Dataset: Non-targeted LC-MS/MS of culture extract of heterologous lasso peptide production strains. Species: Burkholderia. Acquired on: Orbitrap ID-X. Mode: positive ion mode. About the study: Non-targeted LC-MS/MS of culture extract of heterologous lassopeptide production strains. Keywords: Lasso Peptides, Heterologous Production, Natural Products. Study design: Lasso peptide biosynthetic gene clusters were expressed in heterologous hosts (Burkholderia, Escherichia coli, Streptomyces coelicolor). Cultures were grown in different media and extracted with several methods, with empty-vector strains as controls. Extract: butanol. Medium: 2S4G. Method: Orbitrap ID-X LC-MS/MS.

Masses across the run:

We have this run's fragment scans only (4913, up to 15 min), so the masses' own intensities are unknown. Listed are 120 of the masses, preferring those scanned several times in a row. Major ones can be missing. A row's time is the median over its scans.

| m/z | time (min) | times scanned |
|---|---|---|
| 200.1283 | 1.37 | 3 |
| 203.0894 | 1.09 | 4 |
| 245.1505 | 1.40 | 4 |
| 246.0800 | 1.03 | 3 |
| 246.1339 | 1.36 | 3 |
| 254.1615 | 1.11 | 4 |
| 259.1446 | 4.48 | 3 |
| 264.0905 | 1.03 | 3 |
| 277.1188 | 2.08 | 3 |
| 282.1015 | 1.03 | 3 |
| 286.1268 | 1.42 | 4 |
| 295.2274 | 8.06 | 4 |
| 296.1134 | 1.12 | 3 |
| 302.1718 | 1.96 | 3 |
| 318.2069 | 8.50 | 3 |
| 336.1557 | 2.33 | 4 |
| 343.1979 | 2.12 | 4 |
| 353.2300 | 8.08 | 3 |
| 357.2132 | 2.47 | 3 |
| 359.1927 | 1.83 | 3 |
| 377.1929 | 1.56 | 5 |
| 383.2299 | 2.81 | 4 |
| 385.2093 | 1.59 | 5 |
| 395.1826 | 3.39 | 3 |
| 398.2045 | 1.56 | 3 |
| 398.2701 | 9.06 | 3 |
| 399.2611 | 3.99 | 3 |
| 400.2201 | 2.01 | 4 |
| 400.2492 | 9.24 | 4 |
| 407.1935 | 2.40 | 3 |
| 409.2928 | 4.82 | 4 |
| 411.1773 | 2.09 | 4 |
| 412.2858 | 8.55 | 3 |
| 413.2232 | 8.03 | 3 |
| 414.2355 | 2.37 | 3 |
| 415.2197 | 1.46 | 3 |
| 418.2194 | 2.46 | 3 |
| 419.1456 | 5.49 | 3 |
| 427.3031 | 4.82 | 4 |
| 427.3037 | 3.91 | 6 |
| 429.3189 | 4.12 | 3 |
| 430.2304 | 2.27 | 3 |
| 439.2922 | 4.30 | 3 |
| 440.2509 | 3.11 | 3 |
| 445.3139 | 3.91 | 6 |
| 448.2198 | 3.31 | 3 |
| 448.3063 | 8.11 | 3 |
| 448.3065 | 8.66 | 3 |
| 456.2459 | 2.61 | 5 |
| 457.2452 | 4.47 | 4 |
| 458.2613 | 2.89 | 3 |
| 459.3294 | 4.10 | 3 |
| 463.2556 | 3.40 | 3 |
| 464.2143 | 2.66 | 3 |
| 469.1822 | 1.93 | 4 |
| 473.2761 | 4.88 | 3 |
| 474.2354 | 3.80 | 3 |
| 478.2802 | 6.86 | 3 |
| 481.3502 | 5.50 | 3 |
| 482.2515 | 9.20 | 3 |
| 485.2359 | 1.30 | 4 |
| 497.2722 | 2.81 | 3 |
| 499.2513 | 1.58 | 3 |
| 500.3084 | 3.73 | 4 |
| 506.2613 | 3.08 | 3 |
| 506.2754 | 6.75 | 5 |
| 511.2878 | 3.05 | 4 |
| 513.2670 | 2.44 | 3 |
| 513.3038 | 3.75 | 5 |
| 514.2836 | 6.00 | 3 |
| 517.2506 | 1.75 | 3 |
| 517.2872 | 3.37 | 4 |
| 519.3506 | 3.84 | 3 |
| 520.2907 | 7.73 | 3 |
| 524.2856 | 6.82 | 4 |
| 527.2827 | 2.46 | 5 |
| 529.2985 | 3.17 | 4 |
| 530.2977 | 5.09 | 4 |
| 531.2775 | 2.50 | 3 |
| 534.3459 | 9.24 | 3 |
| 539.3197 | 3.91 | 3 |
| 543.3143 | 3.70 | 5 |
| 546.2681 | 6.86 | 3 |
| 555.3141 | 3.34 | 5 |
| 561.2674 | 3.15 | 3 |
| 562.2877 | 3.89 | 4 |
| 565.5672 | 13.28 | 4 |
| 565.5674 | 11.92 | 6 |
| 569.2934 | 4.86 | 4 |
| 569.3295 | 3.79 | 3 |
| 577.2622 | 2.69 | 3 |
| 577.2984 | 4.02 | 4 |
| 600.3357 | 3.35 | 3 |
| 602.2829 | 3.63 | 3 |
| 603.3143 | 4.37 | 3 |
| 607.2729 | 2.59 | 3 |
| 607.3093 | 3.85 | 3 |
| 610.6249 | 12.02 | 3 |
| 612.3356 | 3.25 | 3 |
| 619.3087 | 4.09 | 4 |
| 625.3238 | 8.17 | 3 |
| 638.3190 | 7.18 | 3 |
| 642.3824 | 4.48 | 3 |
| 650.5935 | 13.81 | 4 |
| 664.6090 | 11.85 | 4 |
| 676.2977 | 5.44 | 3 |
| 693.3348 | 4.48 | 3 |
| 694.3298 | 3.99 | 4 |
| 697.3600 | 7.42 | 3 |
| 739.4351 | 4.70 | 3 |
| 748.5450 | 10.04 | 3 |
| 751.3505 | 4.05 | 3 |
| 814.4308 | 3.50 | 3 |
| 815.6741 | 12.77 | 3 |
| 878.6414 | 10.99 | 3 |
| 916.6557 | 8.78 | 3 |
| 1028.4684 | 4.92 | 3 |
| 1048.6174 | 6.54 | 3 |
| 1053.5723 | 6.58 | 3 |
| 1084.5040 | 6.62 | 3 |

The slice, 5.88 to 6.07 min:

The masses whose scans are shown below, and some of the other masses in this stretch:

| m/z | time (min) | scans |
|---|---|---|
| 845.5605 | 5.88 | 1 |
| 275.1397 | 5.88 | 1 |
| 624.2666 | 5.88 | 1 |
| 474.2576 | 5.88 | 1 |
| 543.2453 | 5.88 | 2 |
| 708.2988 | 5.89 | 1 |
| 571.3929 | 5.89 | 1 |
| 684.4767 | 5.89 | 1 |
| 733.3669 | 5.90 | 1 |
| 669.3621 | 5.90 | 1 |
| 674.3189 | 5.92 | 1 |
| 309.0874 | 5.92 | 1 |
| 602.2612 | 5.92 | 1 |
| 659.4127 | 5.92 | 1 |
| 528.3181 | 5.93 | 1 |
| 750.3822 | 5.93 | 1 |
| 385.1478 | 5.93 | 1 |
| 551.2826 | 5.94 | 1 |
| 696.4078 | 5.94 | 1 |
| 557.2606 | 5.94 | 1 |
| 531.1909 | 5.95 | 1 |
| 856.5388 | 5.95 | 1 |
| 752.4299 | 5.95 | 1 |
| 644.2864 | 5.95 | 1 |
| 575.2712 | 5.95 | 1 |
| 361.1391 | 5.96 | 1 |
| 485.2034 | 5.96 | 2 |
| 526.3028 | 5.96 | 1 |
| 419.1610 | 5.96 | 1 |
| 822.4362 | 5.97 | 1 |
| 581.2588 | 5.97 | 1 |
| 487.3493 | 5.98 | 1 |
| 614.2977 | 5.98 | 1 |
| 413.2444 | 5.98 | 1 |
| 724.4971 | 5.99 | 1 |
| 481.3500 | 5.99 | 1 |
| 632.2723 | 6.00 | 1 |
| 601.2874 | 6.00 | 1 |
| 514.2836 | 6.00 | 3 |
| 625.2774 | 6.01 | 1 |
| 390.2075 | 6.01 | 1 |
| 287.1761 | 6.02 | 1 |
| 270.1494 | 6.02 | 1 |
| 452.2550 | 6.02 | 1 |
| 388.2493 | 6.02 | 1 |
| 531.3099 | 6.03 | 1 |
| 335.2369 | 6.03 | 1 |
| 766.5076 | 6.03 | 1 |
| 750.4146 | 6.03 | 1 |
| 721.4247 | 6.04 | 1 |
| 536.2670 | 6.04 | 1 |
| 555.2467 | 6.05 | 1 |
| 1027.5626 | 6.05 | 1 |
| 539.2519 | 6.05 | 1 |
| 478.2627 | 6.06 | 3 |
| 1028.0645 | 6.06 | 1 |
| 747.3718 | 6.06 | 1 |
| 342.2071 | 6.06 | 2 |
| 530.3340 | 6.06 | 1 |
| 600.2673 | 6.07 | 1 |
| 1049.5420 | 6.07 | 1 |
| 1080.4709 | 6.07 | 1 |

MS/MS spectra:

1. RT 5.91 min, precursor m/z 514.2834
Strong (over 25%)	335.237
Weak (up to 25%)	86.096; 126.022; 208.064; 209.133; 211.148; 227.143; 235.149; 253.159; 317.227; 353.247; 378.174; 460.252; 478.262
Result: [M+H]+ of C26H43NO7S; best candidate, uncertain: 7-oxo-taurodeoxycholate, CC(CCC(=O)NCCS(=O)(=O)O)C1CCC2C3C(=O)CC4CC(O)CCC4(C)C3CC(O)C12C.
Fragment ions:
478.262 C26H40NO5S+ loss of 2 H2O
460.252 C26H38NO4S+ loss of 3 H2O
353.247 C24H33O2+
335.237 C24H31O+
317.227 C24H29+
253.159 C18H21O+
235.149 C18H19+
227.143 C16H19O+
211.148 C16H19+
209.133 C16H17+
208.064 C7H14NO4S+
126.022 C2H8NO3S+
86.096 C5H12N+
Possible structures for C26H43NO7S [M+H]+ (probability):
0.53 7-oxo-taurodeoxycholate, CC(CCC(=O)NCCS(=O)(=O)O)C1CCC2C3C(=O)CC4CC(O)CCC4(C)C3CC(O)C12C
0.47 not listed

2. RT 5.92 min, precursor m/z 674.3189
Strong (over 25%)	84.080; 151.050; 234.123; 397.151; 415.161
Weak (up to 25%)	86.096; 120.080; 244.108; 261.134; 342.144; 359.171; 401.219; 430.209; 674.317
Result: Tentative composition C36H44N5O8+.
Fragment ions:
674.317 C36H44N5O8+ precursor
430.209 C21H28N5O5+
415.161 C20H23N4O6+
397.151 C20H21N4O5+
342.144 C18H20N3O4+
244.108 C13H14N3O2+
234.123 C12H16N3O2+
151.050 C7H7N2O2+
120.080 C8H10N+
86.096 C5H12N+
84.080 C5H10N+

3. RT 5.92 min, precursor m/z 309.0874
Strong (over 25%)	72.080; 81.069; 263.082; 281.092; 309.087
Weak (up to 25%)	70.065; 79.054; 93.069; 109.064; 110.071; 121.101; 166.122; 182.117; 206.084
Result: Tentative composition C17H13N2O4+.

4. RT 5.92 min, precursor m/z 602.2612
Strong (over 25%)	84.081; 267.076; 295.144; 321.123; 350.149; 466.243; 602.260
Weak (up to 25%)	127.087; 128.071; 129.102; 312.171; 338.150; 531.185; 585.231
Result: Likely formula C32H35N5O7 ([M+H]+, ion C32H36N5O7+).
Fragment ions:
602.260 C32H36N5O7+ precursor
466.243 C25H32N5O4+
350.149 C20H20N3O3+
338.150 C19H20N3O3+
321.123 C19H17N2O3+
312.171 C18H22N3O2+
295.144 C18H19N2O2+
267.076 C15H11N2O3+
129.102 C6H13N2O+
128.071 C6H10NO2+
127.087 C6H11N2O+
84.081 C5H10N+

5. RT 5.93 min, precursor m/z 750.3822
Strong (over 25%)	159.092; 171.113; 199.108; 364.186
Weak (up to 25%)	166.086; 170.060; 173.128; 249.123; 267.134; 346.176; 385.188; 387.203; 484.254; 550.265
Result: Small ions: 173.128 C8H17N2O2+, 171.113 C8H15N2O2+, 159.092 C10H11N2+.

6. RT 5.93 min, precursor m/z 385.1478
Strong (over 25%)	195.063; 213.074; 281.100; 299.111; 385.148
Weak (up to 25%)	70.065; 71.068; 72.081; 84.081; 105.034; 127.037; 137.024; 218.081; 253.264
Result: Small ions: 72.081 C4H10N+, 70.065 C4H8N+.

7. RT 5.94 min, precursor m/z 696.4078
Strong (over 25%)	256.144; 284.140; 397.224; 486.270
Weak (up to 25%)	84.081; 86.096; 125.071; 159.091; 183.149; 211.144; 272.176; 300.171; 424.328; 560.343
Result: Small ions: 159.091 C10H11N2+, 86.096 C5H12N+, 84.081 C5H10N+. Candidate ion formulas, none certain: C35H58N3O11+, score 0.19.

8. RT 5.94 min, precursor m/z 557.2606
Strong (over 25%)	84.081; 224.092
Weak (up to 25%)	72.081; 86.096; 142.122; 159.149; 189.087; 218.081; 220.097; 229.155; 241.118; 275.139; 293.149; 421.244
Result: Small ions: 159.149 C8H19N2O+, 86.096 C5H12N+, 84.081 C5H10N+, 72.081 C4H10N+. Candidate ion formulas, none certain: C28H37N4O8+, score 0.11.

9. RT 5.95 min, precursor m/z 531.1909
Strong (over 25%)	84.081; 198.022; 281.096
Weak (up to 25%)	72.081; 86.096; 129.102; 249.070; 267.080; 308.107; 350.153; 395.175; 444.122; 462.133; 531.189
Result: Small ions: 129.102 C6H13N2O+, 84.081 C5H10N+, 72.081 C4H10N+. Candidate ion formulas, none certain: C25H31N4O7S+, score 0.12.

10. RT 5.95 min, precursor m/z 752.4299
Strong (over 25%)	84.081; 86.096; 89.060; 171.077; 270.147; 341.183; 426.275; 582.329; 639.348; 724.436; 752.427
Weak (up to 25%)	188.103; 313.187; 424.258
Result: Losses from the precursor: CO to 724.436. Small ions: 171.077 C7H11N2O3+, 89.060 C4H9O2+, 86.096 C5H12N+, 84.081 C5H10N+.

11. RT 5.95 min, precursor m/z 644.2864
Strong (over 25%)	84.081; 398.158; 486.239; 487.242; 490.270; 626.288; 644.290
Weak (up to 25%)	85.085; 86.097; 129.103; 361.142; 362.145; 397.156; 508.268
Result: Small ions: 86.097 C5H12N+, 84.081 C5H10N+.

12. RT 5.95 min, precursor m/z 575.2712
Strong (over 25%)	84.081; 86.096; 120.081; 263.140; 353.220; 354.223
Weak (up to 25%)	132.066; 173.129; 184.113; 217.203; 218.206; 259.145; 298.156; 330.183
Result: Small ions: 173.129 C8H17N2O2+, 132.066 C5H10NO3+, 120.081 C8H10N+, 86.096 C5H12N+, 84.081 C5H10N+.

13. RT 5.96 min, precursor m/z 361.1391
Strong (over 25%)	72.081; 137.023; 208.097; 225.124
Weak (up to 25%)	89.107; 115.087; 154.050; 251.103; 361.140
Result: Tentative composition C18H21N2O6+. This scan alone may not settle the call.
Fragment ions:
361.140 C18H21N2O6+ precursor
225.124 C11H17N2O3+
208.097 C11H14NO3+
137.023 C7H5O3+
89.107 C4H13N2+
72.081 C4H10N+

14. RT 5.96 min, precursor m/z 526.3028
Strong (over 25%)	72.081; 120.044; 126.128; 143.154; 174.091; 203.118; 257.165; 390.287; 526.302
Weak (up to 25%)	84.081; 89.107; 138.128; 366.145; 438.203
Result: Small ions: 143.154 C8H19N2+, 138.128 C9H16N+, 126.128 C8H16N+, 89.107 C4H13N2+, 84.081 C5H10N+, 72.081 C4H10N+. Candidate ion formulas, none certain: C28H40N5O5+, score 0.26.

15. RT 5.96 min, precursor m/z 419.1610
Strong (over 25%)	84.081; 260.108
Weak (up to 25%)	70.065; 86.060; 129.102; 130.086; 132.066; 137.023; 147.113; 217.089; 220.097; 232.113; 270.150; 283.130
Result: Tentative composition C24H23N2O5+.
Fragment ions:
260.108 C18H14NO+
232.113 C17H14N+
220.097 C12H14NO3+
137.023 C7H5O3+
132.066 C5H10NO3+
86.060 C4H8NO+
84.081 C5H10N+
70.065 C4H8N+

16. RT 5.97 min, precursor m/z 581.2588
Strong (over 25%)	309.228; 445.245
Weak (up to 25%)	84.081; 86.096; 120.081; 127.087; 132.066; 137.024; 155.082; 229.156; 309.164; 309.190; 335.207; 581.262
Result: Candidate ion formulas, none certain: C28H38N4NaO8+, score 0.13.

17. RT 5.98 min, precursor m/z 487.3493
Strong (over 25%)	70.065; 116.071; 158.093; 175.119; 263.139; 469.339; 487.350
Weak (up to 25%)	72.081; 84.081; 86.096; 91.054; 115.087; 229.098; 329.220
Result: Likely formula C24H46N4O6 ([M+H]+, ion C24H47N4O6+). Class: Carboxylic acids and derivatives.
Fragment ions:
487.350 C24H47N4O6+ precursor
469.339 C24H45N4O5+ loss of H2O
263.139 C14H19N2O3+
229.098 C13H13N2O2+
175.119 C6H15N4O2+
158.093 C6H12N3O2+
116.071 C5H10NO2+
115.087 C5H11N2O+
91.054 C7H7+
86.096 C5H12N+
84.081 C5H10N+
72.081 C4H10N+
70.065 C4H8N+

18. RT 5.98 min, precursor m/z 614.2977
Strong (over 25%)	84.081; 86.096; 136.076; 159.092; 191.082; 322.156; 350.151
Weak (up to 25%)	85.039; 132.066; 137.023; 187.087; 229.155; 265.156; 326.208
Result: Likely formula C34H39N5O6 ([M+H]+, ion C34H40N5O6+). Class: Polypeptides.
Fragment ions:
326.208 C16H28N3O4+
265.156 C14H21N2O3+
229.155 C11H21N2O3+
191.082 C10H11N2O2+
187.087 C11H11N2O+
159.092 C10H11N2+
137.023 C7H5O3+
136.076 C8H10NO+
132.066 C5H10NO3+
86.096 C5H12N+
85.039 C3H5N2O+
84.081 C5H10N+
Possible structures for C34H39N5O6 [M+H]+ (probability):
0.19 CC(C)C(NC(=O)C(Cc1c[nH]c2ccccc12)NC(=O)C(N)Cc1ccc(O)cc1)C(=O)NC(Cc1ccccc1)C(=O)O (in silico)
0.03 CC(C)C(NC(=O)C(Cc1ccc(O)cc1)NC(=O)C(N)Cc1c[nH]c2ccccc12)C(=O)NC(Cc1ccccc1)C(=O)O (in silico)
0.78 not listed

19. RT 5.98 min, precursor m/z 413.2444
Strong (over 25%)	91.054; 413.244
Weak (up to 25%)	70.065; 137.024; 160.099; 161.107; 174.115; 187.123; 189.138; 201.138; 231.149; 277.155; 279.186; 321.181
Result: Candidate ion formulas, none certain: C24H33N2O4+, score 0.85. Top candidate: [M+H]+ of C24H32N2O4. If C24H33N2O4+: fragment formulas: 321.181 C17H25N2O4+, 279.186 C19H23N2+, 277.155 C15H21N2O3+, 187.123 C12H15N2+, 91.054 C7H7+.

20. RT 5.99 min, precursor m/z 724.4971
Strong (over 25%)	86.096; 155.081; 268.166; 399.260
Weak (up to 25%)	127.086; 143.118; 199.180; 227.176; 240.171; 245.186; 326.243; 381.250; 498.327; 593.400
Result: Small ions: 155.081 C7H11N2O2+, 143.118 C7H15N2O+, 127.086 C6H11N2O+, 86.096 C5H12N+.

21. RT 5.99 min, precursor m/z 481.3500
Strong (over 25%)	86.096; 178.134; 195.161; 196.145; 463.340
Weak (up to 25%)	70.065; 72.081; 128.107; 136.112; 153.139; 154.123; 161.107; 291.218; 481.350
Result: Likely formula C24H44N6O4 ([M+H]+, ion C24H45N6O4+). Class: Carboxylic acids and derivatives.
Fragment ions:
481.350 C24H45N6O4+ precursor
463.340 C24H43N6O3+ loss of H2O
291.218 C16H27N4O+
196.145 C10H18N3O+
195.161 C10H19N4+
178.134 C10H16N3+
161.107 C10H13N2+
154.123 C9H16NO+
153.139 C9H17N2+
136.112 C9H14N+
128.107 C7H14NO+
86.096 C5H12N+
70.065 C4H8N+

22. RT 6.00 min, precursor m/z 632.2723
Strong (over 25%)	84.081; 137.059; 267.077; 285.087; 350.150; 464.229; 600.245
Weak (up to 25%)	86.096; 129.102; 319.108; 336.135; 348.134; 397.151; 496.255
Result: Tentative composition C33H38N5O8+.
Fragment ions:
600.245 C32H34N5O7+ loss of CH4O
496.255 C26H34N5O5+
397.151 C20H21N4O5+
350.150 C20H20N3O3+
348.134 C20H18N3O3+
336.135 C19H18N3O3+
319.108 C19H15N2O3+
285.087 C15H13N2O4+
267.077 C15H11N2O3+
137.059 C8H9O2+
129.102 C6H13N2O+
86.096 C5H12N+
84.081 C5H10N+

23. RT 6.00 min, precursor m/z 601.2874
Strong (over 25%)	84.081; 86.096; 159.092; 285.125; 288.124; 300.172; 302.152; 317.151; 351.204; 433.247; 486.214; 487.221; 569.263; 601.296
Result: Small ions: 159.092 C10H11N2+, 86.096 C5H12N+, 84.081 C5H10N+.

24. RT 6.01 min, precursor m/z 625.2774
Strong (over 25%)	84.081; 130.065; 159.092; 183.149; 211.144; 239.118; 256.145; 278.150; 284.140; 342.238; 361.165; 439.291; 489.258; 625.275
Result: Small ions: 159.092 C10H11N2+, 130.065 C9H8N+, 84.081 C5H10N+.

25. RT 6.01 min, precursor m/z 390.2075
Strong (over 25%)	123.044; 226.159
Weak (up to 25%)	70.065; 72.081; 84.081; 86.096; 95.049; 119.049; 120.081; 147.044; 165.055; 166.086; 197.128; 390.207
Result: Tentative composition C25H28NO3+.
Fragment ions:
390.207 C25H28NO3+ precursor
226.159 C16H20N+
166.086 C9H12NO2+
165.055 C9H9O3+
147.044 C9H7O2+
123.044 C7H7O2+
120.081 C8H10N+
119.049 C8H7O+
86.096 C5H12N+
70.065 C4H8N+

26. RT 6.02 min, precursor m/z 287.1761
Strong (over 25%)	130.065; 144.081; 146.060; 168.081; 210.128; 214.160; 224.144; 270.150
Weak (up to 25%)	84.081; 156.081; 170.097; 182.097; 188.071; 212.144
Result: Ion formula C17H23N2O2+; adduct and structure open.
Fragment ions:
270.150 C17H20NO2+ loss of NH3
224.144 C16H18N+ loss of CH5NO2
214.160 C15H20N+ loss of C2H3NO2
212.144 C15H18N+ loss of C2H5NO2
210.128 C15H16N+ loss of C2H7NO2
188.071 C11H10NO2+ loss of C6H13N
182.097 C13H12N+
170.097 C12H12N+
168.081 C12H10N+
156.081 C11H10N+
146.060 C9H8NO+
144.081 C10H10N+
130.065 C9H8N+
84.081 C5H10N+

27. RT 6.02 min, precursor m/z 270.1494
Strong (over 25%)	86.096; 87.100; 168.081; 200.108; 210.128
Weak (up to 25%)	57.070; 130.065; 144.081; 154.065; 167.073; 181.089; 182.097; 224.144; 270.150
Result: Ion formula C17H20NO2+; adduct and structure open.
Fragment ions:
270.150 C17H20NO2+ precursor
224.144 C16H18N+ loss of CH2O2
210.128 C15H16N+ loss of C2H4O2
200.108 C13H14NO+ loss of C4H6O
182.097 C13H12N+ loss of C4H8O2
168.081 C12H10N+
154.065 C11H8N+
144.081 C10H10N+
130.065 C9H8N+
86.096 C5H12N+
57.070 C4H9+

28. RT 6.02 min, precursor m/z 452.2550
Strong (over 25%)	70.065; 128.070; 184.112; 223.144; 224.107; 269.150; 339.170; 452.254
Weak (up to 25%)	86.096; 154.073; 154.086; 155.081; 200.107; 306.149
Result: Likely formula C26H33N3O4 ([M+H]+, ion C26H34N3O4+).
Fragment ions:
452.254 C26H34N3O4+ precursor
339.170 C20H23N2O3+
306.149 C20H20NO2+
269.150 C13H21N2O4+
224.107 C15H14NO+
223.144 C12H19N2O2+
200.107 C13H14NO+
184.112 C13H14N+
155.081 C7H11N2O2+
154.086 C8H12NO2+
154.073 C7H10N2O2+•
128.070 C6H10NO2+
86.096 C5H12N+
70.065 C4H8N+

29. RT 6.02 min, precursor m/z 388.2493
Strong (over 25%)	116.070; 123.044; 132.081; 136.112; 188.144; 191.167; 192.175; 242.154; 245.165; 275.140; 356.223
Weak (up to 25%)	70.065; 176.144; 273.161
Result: Losses from the precursor: CH4O to 356.223. Small ions: 136.112 C9H14N+, 132.081 C9H10N+, 123.044 C7H7O2+, 116.070 C5H10NO2+, 70.065 C4H8N+.

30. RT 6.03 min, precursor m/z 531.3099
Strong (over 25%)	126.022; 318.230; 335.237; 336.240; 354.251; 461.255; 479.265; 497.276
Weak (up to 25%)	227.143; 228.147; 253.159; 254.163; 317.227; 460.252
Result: Appears at about the same time as scan 1, and the two masses fit one molecule, C26H43NO7S, as [M+H]+ there and [M+NH4]+ here. That would make the ion C26H47N2O7S+.
Fragment ions:
460.252 C26H38NO4S+
354.251 C19H34N2O4+•
336.240 C19H32N2O3+•
318.230 C19H30N2O2+•
254.163 C13H22N2O3+•
227.143 C16H19O+
126.022 C2H8NO3S+
Possible structures for C26H43NO7S [M+NH4]+ (probability):
0.33 7-oxo-taurodeoxycholate, CC(CCC(=O)NCCS(=O)(=O)O)C1CCC2C3C(=O)CC4CC(O)CCC4(C)C3CC(O)C12C
0.67 not listed

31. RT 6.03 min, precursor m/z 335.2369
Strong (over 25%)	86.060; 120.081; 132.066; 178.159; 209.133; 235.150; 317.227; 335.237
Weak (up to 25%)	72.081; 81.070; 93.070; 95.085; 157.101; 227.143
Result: Losses from the precursor: H2O to 317.227. Small ions: 157.101 C12H13+, 132.066 C5H10NO3+, 120.081 C8H10N+, 95.085 C7H11+, 93.070 C7H9+, 86.060 C4H8NO+, 81.070 C6H9+, 72.081 C4H10N+.

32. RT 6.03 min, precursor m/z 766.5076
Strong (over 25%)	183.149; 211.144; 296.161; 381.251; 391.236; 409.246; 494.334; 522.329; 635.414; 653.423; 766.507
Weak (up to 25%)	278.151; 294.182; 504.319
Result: Likely formula C38H67N7O9 ([M+H]+, ion C38H68N7O9+).
Fragment ions:
766.507 C38H68N7O9+ precursor
653.423 C32H57N6O8+
522.329 C26H44N5O6+
294.182 C15H24N3O3+
278.151 C14H20N3O3+
211.144 C11H19N2O2+
183.149 C10H19N2O+

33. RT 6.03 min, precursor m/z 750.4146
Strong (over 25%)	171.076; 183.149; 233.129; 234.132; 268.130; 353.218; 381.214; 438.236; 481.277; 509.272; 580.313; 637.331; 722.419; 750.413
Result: Losses from the precursor: CO to 722.419. Small ions: 171.076 C7H11N2O3+.

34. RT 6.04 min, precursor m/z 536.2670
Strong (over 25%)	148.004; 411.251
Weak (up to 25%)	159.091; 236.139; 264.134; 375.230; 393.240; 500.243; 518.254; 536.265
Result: Appears at about the same time as scan 1, and together they fit one molecule, C26H43NO7S, as [M+H]+ there and [M+Na]+ here. Without that clue: [M+Na]+ of C26H43NO7S; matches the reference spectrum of C12(C)CCC(=O)CC1CC(O)C1C2CC(O)C2(C)C(C(C)CCC(=O)NCCS(=O)(=O)O)CCC12.
Fragment ions:
536.265 C26H43NNaO7S+ precursor
411.251 C24H36NaO4+

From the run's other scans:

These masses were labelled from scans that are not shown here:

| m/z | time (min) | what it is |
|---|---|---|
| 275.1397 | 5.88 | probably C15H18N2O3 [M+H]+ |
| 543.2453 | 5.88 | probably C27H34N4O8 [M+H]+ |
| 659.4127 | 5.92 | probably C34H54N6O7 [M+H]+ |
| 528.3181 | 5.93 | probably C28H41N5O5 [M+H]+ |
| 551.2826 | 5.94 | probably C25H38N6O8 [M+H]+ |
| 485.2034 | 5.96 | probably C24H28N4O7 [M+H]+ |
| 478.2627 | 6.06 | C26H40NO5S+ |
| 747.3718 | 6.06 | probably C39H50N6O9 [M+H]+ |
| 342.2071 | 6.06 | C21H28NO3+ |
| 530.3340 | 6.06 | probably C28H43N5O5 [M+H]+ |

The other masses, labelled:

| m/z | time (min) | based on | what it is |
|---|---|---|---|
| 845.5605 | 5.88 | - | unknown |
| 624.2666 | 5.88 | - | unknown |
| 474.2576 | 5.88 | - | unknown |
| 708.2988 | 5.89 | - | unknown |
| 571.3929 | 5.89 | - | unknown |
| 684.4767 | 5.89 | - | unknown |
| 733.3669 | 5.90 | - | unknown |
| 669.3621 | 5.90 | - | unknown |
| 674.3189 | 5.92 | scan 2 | tentatively C36H44N5O8+ |
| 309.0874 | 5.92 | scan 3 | tentatively C17H13N2O4+ |
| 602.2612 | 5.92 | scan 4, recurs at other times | probably C32H35N5O7 [M+H]+ (perhaps background, or a peak's tail) |
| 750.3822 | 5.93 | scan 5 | unknown |
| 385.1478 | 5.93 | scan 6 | unknown |
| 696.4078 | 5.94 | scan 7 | unknown |
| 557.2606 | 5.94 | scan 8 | unknown |
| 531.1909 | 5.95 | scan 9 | unknown |
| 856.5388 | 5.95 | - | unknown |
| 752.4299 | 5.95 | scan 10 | unknown |
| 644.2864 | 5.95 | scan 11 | unknown |
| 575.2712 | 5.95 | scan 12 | unknown |
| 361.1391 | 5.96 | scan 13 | tentatively C18H21N2O6+ |
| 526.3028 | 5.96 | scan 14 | unknown |
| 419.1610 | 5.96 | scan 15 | tentatively C24H23N2O5+ |
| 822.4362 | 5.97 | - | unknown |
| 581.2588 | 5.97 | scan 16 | unknown |
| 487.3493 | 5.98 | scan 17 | probably C24H46N4O6 [M+H]+ |
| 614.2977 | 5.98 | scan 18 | probably C34H39N5O6 [M+H]+ |
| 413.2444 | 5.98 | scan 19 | unknown |
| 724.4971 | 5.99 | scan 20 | unknown |
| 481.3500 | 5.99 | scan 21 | probably C24H44N6O4 [M+H]+ |
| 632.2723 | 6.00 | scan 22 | tentatively C33H38N5O8+ |
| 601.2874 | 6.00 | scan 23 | unknown |
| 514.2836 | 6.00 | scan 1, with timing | tentatively 7-oxo-taurodeoxycholate, C26H43NO7S [M+H]+, though it may just be [M+H]+ of the molecule that gives 536.2670 (C26H43NO7S) |
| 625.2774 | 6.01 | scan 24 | unknown |
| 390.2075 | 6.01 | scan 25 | tentatively C25H28NO3+ |
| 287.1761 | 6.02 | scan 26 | C17H23N2O2+ |
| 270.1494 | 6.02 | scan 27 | C17H20NO2+ |
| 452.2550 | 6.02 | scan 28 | probably C26H33N3O4 [M+H]+ |
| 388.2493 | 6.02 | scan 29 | unknown |
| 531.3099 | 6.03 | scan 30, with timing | probably [M+NH4]+ of the molecule that gives 536.2670 (C26H43NO7S) |
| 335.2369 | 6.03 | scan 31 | unknown |
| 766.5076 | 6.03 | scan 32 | probably C38H67N7O9 [M+H]+ |
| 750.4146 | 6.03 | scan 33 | unknown |
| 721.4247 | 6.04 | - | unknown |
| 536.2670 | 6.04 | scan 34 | putatively CC(CCC(=O)NCCS(=O)(=O)O)C1CCC2C3C(O)CC4CC(=O)CCC4(C)C3CC(O)C12C, C26H43NO7S [M+Na]+ |
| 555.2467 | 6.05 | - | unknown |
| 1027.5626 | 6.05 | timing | probably [2M+H]+ of the molecule that gives 536.2670 (C26H43NO7S) |
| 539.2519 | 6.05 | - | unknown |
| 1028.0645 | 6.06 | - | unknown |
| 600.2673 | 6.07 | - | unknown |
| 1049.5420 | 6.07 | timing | probably [2M+Na]+ of the molecule that gives 536.2670 (C26H43NO7S) |
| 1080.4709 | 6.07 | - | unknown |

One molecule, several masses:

- At 6.04 min, 4 masses probably come from one molecule, putatively CC(CCC(=O)NCCS(=O)(=O)O)C1CCC2C3C(O)CC4CC(=O)CCC4(C)C3CC(O)C12C (C26H43NO7S): 536.2670 [M+Na]+, 531.3099 [M+NH4]+, 1027.5626 [2M+H]+ and 1049.5420 [2M+Na]+.